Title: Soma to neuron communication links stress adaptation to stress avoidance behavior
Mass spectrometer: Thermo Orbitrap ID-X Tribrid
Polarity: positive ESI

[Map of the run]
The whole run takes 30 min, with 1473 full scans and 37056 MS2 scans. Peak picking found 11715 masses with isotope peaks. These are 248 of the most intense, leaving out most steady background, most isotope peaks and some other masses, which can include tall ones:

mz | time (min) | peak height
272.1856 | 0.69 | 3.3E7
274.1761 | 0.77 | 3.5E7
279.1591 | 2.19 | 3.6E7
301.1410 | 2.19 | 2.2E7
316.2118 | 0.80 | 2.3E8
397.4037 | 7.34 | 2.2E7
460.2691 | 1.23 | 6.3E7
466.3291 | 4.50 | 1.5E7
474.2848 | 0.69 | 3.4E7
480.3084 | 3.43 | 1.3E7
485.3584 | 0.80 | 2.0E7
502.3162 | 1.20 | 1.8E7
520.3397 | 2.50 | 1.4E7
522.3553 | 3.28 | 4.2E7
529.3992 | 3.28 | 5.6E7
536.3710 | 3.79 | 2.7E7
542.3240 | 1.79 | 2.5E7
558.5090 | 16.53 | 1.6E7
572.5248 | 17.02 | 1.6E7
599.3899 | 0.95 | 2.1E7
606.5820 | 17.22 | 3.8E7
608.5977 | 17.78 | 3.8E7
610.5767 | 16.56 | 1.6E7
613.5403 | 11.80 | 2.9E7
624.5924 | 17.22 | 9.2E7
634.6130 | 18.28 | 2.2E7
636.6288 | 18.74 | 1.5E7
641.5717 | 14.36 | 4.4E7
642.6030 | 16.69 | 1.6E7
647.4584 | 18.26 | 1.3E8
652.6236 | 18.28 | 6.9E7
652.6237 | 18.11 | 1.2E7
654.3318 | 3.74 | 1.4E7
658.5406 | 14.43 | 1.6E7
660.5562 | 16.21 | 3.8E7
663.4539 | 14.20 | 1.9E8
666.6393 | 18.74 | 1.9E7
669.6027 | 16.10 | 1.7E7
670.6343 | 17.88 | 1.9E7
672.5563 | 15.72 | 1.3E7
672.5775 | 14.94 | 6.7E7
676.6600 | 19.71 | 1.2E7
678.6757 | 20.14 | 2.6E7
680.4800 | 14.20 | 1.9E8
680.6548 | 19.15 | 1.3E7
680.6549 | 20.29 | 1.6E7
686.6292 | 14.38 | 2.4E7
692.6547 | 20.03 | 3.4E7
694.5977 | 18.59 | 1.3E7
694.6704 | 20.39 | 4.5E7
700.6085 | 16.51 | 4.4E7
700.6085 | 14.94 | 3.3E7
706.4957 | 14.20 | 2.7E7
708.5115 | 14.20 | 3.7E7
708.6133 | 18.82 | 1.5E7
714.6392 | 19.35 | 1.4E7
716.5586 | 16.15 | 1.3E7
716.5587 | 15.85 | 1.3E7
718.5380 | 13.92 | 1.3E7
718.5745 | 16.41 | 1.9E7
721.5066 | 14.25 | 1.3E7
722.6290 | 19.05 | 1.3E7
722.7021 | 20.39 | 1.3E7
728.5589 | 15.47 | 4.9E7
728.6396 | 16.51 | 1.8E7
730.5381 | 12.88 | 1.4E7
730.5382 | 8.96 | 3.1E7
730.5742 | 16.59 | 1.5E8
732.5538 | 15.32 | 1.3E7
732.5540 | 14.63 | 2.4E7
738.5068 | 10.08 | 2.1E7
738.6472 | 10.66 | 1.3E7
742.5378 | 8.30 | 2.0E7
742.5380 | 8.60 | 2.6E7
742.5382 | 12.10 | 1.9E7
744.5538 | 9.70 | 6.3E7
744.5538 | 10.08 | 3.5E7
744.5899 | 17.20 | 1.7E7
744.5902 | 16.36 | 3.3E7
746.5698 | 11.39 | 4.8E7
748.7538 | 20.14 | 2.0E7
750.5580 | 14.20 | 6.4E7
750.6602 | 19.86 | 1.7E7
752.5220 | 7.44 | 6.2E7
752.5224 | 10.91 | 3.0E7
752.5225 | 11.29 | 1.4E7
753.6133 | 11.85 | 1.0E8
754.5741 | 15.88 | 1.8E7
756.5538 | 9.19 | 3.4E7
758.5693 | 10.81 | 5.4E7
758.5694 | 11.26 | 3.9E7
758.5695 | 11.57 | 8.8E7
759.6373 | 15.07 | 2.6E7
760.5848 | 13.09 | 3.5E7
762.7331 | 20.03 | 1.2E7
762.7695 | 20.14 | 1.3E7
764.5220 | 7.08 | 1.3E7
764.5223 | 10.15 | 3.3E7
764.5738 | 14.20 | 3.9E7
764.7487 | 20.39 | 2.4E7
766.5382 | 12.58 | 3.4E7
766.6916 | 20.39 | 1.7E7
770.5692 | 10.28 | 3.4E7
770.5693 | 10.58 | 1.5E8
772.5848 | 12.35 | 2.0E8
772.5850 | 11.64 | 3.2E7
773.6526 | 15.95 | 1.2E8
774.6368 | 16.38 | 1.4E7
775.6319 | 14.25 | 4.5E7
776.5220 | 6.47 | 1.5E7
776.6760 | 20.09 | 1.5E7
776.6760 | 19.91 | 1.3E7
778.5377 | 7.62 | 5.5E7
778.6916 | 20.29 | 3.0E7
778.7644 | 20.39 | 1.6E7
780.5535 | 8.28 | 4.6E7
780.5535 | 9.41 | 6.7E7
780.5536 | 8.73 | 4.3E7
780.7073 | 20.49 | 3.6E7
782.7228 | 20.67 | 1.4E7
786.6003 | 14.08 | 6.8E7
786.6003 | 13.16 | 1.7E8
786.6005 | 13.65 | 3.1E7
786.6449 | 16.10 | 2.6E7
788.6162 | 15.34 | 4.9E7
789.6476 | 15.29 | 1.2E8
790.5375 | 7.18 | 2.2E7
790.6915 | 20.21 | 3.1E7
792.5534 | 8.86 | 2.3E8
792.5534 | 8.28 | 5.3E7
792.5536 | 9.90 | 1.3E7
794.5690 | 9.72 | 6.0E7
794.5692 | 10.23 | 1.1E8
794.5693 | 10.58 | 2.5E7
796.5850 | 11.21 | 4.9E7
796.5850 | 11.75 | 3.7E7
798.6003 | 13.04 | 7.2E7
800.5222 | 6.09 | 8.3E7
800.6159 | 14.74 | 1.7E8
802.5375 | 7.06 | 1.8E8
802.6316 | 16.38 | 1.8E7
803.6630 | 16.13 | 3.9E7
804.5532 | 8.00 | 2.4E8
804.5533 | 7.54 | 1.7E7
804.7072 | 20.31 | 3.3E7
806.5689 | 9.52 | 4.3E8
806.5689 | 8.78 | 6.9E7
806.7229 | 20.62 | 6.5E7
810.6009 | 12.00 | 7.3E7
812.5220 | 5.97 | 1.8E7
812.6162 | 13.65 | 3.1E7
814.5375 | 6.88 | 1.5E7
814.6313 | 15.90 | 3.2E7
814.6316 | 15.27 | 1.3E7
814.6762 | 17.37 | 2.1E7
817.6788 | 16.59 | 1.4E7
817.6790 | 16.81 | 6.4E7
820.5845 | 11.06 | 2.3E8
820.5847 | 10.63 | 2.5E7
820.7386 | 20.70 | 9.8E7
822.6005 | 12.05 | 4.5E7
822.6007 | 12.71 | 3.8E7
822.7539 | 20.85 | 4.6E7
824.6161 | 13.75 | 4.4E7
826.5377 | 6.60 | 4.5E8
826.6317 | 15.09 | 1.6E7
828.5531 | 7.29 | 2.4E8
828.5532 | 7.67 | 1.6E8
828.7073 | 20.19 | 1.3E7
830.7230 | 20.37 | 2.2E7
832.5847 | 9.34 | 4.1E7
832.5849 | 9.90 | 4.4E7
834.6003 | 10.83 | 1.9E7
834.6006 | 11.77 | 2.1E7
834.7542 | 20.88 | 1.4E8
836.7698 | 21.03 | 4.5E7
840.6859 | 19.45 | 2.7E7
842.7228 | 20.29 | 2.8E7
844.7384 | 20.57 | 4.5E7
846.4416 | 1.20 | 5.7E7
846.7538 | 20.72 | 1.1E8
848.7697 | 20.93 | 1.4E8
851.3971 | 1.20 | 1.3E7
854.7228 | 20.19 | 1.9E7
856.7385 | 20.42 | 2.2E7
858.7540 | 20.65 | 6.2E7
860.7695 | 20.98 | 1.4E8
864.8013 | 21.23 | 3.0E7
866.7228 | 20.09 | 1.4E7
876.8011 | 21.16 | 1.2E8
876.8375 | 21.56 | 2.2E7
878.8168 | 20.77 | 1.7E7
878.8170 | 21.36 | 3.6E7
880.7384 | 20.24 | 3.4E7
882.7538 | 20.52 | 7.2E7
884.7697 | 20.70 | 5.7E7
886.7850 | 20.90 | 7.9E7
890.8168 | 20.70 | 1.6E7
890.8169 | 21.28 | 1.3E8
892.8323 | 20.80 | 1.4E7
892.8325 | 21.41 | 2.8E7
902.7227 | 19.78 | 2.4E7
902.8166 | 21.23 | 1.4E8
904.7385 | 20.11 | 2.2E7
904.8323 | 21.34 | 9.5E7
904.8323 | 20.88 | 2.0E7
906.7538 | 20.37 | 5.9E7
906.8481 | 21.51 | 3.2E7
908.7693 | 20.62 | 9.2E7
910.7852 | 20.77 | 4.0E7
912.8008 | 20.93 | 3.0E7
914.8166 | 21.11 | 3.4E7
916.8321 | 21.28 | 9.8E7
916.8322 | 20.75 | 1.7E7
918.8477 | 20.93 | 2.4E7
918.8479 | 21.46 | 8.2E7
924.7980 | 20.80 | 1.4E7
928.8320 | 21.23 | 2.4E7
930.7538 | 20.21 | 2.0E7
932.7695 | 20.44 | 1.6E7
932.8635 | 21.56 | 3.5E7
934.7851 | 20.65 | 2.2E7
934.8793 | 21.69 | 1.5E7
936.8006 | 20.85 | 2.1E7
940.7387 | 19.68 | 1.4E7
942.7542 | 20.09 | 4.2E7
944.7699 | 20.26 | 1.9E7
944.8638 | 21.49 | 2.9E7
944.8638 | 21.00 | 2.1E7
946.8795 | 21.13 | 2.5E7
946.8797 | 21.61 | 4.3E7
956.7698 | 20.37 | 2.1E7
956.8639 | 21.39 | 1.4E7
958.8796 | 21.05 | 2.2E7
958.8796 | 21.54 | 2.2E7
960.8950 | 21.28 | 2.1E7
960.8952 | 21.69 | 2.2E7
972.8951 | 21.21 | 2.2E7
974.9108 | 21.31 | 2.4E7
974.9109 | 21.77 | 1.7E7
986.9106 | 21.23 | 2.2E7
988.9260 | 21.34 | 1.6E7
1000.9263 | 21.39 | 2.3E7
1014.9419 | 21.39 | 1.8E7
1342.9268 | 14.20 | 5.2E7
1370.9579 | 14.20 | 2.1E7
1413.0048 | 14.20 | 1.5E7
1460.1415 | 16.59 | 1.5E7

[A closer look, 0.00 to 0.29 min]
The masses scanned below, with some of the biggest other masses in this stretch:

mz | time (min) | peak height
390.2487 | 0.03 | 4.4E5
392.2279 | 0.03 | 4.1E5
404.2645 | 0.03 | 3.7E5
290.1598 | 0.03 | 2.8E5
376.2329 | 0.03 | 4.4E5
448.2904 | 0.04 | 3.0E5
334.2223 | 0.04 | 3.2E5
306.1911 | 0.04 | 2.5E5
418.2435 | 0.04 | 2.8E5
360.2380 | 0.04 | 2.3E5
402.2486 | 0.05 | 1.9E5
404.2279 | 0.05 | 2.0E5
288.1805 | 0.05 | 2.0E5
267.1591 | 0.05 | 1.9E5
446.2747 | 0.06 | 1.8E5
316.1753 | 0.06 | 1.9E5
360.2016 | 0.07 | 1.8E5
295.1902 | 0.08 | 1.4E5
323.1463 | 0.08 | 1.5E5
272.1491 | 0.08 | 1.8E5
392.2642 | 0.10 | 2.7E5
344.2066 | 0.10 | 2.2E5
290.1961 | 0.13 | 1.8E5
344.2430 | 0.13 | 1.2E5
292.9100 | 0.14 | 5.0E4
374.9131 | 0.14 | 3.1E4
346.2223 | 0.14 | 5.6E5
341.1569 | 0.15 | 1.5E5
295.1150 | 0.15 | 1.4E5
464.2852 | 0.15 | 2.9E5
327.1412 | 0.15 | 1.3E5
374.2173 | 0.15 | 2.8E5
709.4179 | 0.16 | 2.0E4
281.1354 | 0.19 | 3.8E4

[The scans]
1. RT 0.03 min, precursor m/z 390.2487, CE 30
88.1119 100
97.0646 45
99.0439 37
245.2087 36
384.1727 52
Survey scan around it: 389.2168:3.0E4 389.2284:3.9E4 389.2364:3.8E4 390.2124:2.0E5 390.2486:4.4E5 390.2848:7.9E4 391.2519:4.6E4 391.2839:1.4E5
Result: Tentative composition C19H36NO7+. A better scan would help confirm this.
Peak formulas, by exact mass: 88.1119 C5H14N+ | 97.0646 C6H9O+ | 99.0439 C5H7O2+

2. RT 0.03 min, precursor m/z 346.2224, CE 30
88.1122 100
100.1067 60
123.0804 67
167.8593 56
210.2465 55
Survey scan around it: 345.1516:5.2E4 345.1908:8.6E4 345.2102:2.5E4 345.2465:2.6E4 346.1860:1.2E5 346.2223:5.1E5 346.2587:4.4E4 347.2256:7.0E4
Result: Tentative composition C17H32NO6+. A better scan would help confirm this. Much of the strong signal is not assigned to this ion.

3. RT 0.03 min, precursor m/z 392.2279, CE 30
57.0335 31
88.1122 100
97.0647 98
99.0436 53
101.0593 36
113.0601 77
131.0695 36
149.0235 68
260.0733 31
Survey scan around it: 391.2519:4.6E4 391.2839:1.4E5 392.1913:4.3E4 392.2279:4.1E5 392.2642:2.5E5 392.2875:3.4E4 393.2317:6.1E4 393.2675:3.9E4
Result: Tentative composition C18H34NO8+.
Peak formulas, by exact mass: 57.0335 C3H5O+ | 88.1122 C5H14N+ | 97.0647 C6H9O+ | 99.0436 C5H7O2+ | 101.0593 C5H9O2+ | 113.0601 C6H9O2+ | 131.0695 C6H11O3+ | 149.0235 C8H5O3+

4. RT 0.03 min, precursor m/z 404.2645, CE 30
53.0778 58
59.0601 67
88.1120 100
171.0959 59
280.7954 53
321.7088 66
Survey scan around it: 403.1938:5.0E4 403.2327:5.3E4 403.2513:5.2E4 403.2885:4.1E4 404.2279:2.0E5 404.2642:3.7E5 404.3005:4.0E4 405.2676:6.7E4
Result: Tentative composition C20H38NO7+. A better scan would help confirm this. Much of the strong signal is not assigned to this ion.

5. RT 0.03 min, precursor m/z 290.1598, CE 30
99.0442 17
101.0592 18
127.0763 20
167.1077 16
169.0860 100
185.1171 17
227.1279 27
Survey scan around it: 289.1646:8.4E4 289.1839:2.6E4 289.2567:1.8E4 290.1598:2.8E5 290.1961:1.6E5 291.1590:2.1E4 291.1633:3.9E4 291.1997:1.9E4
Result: Likely formula C13H20O6 ([M+NH4]+, ion C13H24NO6+).
Peak formulas, by exact mass: 99.0442 C5H7O2+ | 101.0592 C5H9O2+ | 169.0860 C9H13O3+ | 185.1171 C10H17O3+ | 227.1279 C12H19O4+ (loss of CH5NO2)

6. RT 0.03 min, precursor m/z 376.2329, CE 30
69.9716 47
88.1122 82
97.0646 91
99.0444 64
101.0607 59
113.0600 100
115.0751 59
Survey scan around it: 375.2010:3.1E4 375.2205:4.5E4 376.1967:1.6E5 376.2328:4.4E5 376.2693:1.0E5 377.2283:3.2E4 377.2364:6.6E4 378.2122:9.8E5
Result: Tentative composition C18H34NO7+. A better scan would help confirm this.
Peak formulas, by exact mass: 88.1122 C5H14N+ | 97.0646 C6H9O+ | 99.0444 C5H7O2+ | 113.0600 C6H9O2+ | 115.0751 C6H11O2+

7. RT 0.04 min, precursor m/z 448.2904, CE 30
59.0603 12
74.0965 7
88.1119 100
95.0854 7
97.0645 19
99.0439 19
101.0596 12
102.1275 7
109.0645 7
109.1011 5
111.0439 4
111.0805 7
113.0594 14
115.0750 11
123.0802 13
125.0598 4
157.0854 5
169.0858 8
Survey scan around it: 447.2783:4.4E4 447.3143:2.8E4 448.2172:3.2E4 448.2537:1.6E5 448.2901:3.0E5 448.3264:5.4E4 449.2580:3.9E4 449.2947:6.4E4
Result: Tentative composition C22H42NO8+.
Peak formulas, by exact mass: 74.0965 C4H12N+ | 88.1119 C5H14N+ | 95.0854 C7H11+ | 97.0645 C6H9O+ | 99.0439 C5H7O2+ | 101.0596 C5H9O2+ | 102.1275 C6H16N+ | 109.0645 C7H9O+ | 109.1011 C8H13+ | 111.0805 C7H11O+ | 113.0594 C6H9O2+ | 115.0750 C6H11O2+ | 123.0802 C8H11O+ | 125.0598 C7H9O2+ | 157.0854 C8H13O3+ | 169.0858 C9H13O3+

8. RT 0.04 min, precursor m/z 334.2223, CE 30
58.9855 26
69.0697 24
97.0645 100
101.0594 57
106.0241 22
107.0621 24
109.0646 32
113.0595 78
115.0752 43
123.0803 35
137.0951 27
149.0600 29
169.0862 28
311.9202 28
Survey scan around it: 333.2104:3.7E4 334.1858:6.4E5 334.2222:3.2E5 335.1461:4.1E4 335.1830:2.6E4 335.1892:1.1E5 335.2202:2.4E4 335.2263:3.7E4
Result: Likely formula C16H28O6 ([M+NH4]+, ion C16H32NO6+). The spectrum may be mixed.
Peak formulas, by exact mass: 69.0697 C5H9+ | 97.0645 C6H9O+ | 101.0594 C5H9O2+ | 109.0646 C7H9O+ | 113.0595 C6H9O2+ | 115.0752 C6H11O2+ | 123.0803 C8H11O+ | 137.0951 C9H13O+ | 149.0600 C9H9O2+ | 169.0862 C9H13O3+

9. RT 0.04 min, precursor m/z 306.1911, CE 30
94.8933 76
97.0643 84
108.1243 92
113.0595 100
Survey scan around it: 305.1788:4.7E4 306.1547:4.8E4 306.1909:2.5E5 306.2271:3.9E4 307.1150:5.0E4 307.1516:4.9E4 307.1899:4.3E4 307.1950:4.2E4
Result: Tentative composition C14H28NO6+.
Peak formulas, by exact mass: 97.0643 C6H9O+ | 113.0595 C6H9O2+

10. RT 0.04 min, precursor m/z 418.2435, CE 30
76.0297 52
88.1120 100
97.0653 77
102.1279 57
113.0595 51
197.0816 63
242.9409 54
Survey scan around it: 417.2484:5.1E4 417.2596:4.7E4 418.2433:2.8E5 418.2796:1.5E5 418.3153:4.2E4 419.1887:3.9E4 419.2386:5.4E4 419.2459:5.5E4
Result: Tentative composition C20H36NO8+. This ion alone may not settle the call.
Peak formulas, by exact mass: 76.0297 C6H4+• | 88.1120 C5H14N+ | 97.0653 C6H9O+ | 102.1279 C6H16N+ | 113.0595 C6H9O2+

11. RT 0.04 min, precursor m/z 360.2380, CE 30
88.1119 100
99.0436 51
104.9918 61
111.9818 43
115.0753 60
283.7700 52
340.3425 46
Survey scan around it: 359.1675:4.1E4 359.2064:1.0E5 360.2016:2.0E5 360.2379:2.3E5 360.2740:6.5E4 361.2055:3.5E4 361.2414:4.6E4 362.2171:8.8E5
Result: Tentative composition C18H34NO6+. The spectrum may be mixed.
Peak formulas, by exact mass: 88.1119 C5H14N+ | 99.0436 C5H7O2+ | 115.0753 C6H11O2+

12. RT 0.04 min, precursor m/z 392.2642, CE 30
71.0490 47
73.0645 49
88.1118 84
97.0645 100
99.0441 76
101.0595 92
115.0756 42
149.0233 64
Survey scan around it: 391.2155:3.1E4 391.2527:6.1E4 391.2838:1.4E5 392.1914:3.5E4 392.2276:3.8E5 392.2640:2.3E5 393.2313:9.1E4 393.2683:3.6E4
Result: Tentative composition C19H38NO7+. The spectrum may be mixed.
Peak formulas, by exact mass: 71.0490 C4H7O+ | 73.0645 C4H9O+ | 88.1118 C5H14N+ | 97.0645 C6H9O+ | 99.0441 C5H7O2+ | 101.0595 C5H9O2+ | 115.0756 C6H11O2+ | 149.0233 C8H5O3+

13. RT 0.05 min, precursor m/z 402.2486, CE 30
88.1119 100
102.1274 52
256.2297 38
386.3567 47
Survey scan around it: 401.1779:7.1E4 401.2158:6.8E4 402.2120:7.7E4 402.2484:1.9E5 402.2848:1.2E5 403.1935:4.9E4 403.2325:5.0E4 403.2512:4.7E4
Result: Tentative composition C20H36NO7+. This ion alone may not settle the call. The spectrum may be mixed.
Peak formulas, by exact mass: 88.1119 C5H14N+ | 102.1274 C6H16N+

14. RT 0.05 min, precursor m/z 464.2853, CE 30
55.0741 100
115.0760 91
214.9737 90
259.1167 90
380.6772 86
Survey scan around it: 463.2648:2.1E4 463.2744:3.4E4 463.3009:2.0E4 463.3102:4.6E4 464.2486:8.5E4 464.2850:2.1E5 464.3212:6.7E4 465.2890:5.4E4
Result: Tentative composition C22H42NO9+. This ion alone may not settle the call. Much of the strong signal is not assigned to this ion.

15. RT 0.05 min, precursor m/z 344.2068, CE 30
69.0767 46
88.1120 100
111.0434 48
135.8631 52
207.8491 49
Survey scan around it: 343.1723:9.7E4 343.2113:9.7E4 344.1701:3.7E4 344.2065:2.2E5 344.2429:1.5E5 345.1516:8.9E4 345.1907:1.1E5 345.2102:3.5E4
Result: Tentative composition C17H30NO6+. A better scan would help confirm this. The spectrum may be mixed.
Peak formulas, by exact mass: 88.1120 C5H14N+ | 111.0434 C6H7O2+

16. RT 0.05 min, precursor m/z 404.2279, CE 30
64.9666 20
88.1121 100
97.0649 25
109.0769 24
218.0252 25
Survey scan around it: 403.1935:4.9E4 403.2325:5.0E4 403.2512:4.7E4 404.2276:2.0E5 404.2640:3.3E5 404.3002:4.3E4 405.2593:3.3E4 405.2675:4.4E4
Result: By mass alone: 97.0649 C6H9O+, 88.1121 C5H14N+. The spectrum may be mixed.

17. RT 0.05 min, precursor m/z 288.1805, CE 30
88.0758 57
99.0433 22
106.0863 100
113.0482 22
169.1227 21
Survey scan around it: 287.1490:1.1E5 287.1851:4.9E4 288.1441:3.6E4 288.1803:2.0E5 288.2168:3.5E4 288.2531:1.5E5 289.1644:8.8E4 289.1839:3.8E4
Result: Tentative composition C14H26NO5+. The spectrum may be mixed.
Peak formulas, by exact mass: 88.0758 C4H10NO+ | 99.0433 C5H7O2+ | 106.0863 C4H12NO2+ | 169.1227 C10H17O2+

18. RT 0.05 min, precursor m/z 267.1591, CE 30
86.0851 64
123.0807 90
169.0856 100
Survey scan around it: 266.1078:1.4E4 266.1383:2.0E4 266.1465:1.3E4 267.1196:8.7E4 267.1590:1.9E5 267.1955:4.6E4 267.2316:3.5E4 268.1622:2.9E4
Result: Ion formula C15H23O4+; adduct and structure open.
Peak formulas, by exact mass: 123.0807 C8H11O+ | 169.0856 C9H13O3+ (loss of C6H10O)

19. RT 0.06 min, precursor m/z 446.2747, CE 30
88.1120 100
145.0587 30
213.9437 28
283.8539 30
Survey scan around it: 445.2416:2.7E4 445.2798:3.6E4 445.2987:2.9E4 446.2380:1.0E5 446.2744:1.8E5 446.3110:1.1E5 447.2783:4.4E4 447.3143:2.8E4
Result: Tentative composition C22H40NO8+. A better scan would help confirm this. The spectrum may be mixed.

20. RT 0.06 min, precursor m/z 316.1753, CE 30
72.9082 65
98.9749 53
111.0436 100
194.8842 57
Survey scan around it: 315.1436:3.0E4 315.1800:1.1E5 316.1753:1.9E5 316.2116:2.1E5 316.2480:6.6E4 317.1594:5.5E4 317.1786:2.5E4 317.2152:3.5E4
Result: Ion formula C15H26NO6+; adduct and structure open. A better scan would help confirm this. Much of the strong signal is not assigned to this ion. The spectrum may be mixed.

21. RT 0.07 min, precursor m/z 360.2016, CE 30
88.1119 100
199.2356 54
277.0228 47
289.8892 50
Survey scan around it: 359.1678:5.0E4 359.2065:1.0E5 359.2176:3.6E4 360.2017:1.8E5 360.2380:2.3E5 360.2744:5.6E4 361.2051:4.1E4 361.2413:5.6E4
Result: Tentative composition C17H30NO7+. A better scan would help confirm this. Much of the strong signal is not assigned to this ion. The spectrum may be mixed.

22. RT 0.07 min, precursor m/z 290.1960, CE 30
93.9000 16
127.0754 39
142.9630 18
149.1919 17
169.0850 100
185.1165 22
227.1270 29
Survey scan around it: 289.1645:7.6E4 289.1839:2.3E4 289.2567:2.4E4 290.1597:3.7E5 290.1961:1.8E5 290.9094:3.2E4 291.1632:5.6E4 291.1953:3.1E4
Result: Likely formula C14H24O5 ([M+NH4]+, ion C14H28NO5+). Much of the strong signal is not assigned to this ion. The spectrum may be mixed.

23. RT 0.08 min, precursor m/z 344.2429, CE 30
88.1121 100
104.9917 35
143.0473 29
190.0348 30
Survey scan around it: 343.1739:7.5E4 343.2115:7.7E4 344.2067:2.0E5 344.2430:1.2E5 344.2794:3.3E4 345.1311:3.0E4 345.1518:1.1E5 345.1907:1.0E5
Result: Tentative composition C18H34NO5+. A better scan would help confirm this. The spectrum may be mixed.
Peak formulas, by exact mass: 88.1121 C5H14N+

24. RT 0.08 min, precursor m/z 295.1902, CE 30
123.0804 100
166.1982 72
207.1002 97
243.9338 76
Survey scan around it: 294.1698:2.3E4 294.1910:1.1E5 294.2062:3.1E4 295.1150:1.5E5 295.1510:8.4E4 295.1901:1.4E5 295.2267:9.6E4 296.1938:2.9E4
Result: Tentative composition C17H27O4+. A better scan would help confirm this. The spectrum may be mixed.

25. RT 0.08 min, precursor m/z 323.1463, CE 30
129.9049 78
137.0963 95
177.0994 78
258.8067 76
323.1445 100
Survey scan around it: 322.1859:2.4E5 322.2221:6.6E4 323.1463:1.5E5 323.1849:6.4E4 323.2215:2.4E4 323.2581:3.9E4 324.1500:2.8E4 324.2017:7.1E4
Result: Tentative composition C15H24NaO6+. This ion alone may not settle the call. Much of the strong signal is not assigned to this ion. The spectrum may be mixed.

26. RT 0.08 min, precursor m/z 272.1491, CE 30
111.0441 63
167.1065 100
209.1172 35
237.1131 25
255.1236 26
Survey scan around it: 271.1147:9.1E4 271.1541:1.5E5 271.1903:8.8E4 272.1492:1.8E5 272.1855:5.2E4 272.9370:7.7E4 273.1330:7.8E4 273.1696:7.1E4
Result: Tentative composition C13H22NO5+. The spectrum may be mixed.
Peak formulas, by exact mass: 111.0441 C6H7O2+ | 167.1065 C10H15O2+ | 209.1172 C12H17O3+ (loss of CH5NO2)

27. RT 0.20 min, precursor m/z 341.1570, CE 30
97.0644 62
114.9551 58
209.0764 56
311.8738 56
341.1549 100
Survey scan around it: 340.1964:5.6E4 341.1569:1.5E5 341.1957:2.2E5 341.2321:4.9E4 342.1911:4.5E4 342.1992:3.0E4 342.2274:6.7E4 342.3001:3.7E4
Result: Tentative composition C15H26NaO7+. A better scan would help confirm this. The spectrum may be mixed.

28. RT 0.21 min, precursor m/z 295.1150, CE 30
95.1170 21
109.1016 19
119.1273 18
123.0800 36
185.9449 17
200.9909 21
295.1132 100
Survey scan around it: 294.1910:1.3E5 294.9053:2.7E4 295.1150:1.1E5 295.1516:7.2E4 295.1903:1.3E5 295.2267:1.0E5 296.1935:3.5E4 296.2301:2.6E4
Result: Ion formula C13H20NaO6+; adduct and structure open. This ion alone may not settle the call. The spectrum may be mixed.

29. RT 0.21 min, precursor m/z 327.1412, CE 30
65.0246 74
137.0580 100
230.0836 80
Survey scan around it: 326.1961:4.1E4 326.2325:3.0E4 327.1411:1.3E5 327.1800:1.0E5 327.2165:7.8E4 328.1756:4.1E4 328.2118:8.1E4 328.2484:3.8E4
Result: Tentative composition C14H24NaO7+. This ion alone may not settle the call. The spectrum may be mixed.

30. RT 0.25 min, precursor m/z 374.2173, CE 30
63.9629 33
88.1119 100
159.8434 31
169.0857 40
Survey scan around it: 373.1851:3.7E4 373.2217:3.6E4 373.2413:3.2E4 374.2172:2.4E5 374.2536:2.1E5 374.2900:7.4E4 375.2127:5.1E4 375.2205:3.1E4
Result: Tentative composition C18H32NO7+. A better scan would help confirm this. The spectrum may be mixed.
Peak formulas, by exact mass: 88.1119 C5H14N+ | 169.0857 C9H13O3+

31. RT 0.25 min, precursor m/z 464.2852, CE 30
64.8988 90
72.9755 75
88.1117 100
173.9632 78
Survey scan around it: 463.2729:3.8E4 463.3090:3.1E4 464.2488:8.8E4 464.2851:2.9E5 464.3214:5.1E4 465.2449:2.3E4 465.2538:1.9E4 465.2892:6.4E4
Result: Tentative composition C22H42NO9+. This ion alone may not settle the call. Much of the strong signal is not assigned to this ion.

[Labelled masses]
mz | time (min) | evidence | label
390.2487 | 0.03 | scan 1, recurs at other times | tentatively C19H36NO7+ (perhaps background, or a peak's tail)
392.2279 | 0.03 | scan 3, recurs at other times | tentatively C18H34NO8+ (perhaps background, or a peak's tail)
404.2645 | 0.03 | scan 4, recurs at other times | tentatively C20H38NO7+ (the spectrum may be mixed) (perhaps background, or a peak's tail)
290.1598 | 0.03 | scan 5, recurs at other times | probably C13H20O6 [M+NH4]+ (perhaps background, or a peak's tail)
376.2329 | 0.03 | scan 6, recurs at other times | tentatively C18H34NO7+ (perhaps background, or a peak's tail)
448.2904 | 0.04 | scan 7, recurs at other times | tentatively C22H42NO8+ (perhaps background, or a peak's tail)
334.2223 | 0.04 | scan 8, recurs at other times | probably C16H28O6 [M+NH4]+ (the spectrum may be mixed) (perhaps background, or a peak's tail)
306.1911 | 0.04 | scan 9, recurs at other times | tentatively C14H28NO6+ (perhaps background, or a peak's tail)
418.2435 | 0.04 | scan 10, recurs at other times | tentatively C20H36NO8+ (perhaps background, or a peak's tail)
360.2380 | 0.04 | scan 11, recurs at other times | tentatively C18H34NO6+ (the spectrum may be mixed) (perhaps background, or a peak's tail)
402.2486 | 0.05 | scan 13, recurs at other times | tentatively C20H36NO7+ (the spectrum may be mixed) (perhaps background, or a peak's tail)
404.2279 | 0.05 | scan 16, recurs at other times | unknown (perhaps background, or a peak's tail)
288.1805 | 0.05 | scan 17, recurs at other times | tentatively C14H26NO5+ (the spectrum may be mixed) (perhaps background, or a peak's tail)
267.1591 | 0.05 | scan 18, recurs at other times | C15H23O4+ (perhaps background, or a peak's tail)
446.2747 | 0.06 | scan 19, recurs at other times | tentatively C22H40NO8+ (the spectrum may be mixed) (perhaps background, or a peak's tail)
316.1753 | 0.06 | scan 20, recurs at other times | probably C15H26NO6+ (the spectrum may be mixed) (perhaps background, or a peak's tail)
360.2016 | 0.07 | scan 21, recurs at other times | tentatively C17H30NO7+ (the spectrum may be mixed) (perhaps background, or a peak's tail)
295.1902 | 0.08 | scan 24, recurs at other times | tentatively C17H27O4+ (the spectrum may be mixed) (perhaps background, or a peak's tail)
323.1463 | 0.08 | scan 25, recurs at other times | tentatively C15H24NaO6+ (the spectrum may be mixed) (perhaps background, or a peak's tail)
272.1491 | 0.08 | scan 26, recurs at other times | tentatively C13H22NO5+ (the spectrum may be mixed) (perhaps background, or a peak's tail)
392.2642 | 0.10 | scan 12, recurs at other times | tentatively C19H38NO7+ (the spectrum may be mixed) (perhaps background, or a peak's tail)
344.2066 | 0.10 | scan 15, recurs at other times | tentatively C17H30NO6+ (the spectrum may be mixed) (perhaps background, or a peak's tail)
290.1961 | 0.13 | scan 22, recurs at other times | probably C14H24O5 [M+NH4]+ (the spectrum may be mixed) (perhaps background, or a peak's tail)
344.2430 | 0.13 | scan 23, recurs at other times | tentatively C18H34NO5+ (the spectrum may be mixed) (perhaps background, or a peak's tail)
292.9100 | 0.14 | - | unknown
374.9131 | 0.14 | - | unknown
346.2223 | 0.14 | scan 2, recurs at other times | tentatively C17H32NO6+ (the spectrum may be mixed) (perhaps background, or a peak's tail)
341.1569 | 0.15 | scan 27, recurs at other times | tentatively C15H26NaO7+ (the spectrum may be mixed) (perhaps background, or a peak's tail)
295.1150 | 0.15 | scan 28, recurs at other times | probably C13H20NaO6+ (the spectrum may be mixed) (perhaps background, or a peak's tail)
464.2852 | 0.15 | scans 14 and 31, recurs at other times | tentatively C22H42NO9+ (the spectrum may be mixed) (perhaps background, or a peak's tail)
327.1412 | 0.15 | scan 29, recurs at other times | tentatively C14H24NaO7+ (the spectrum may be mixed) (perhaps background, or a peak's tail)
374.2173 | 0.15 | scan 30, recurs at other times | tentatively C18H32NO7+ (the spectrum may be mixed) (perhaps background, or a peak's tail)
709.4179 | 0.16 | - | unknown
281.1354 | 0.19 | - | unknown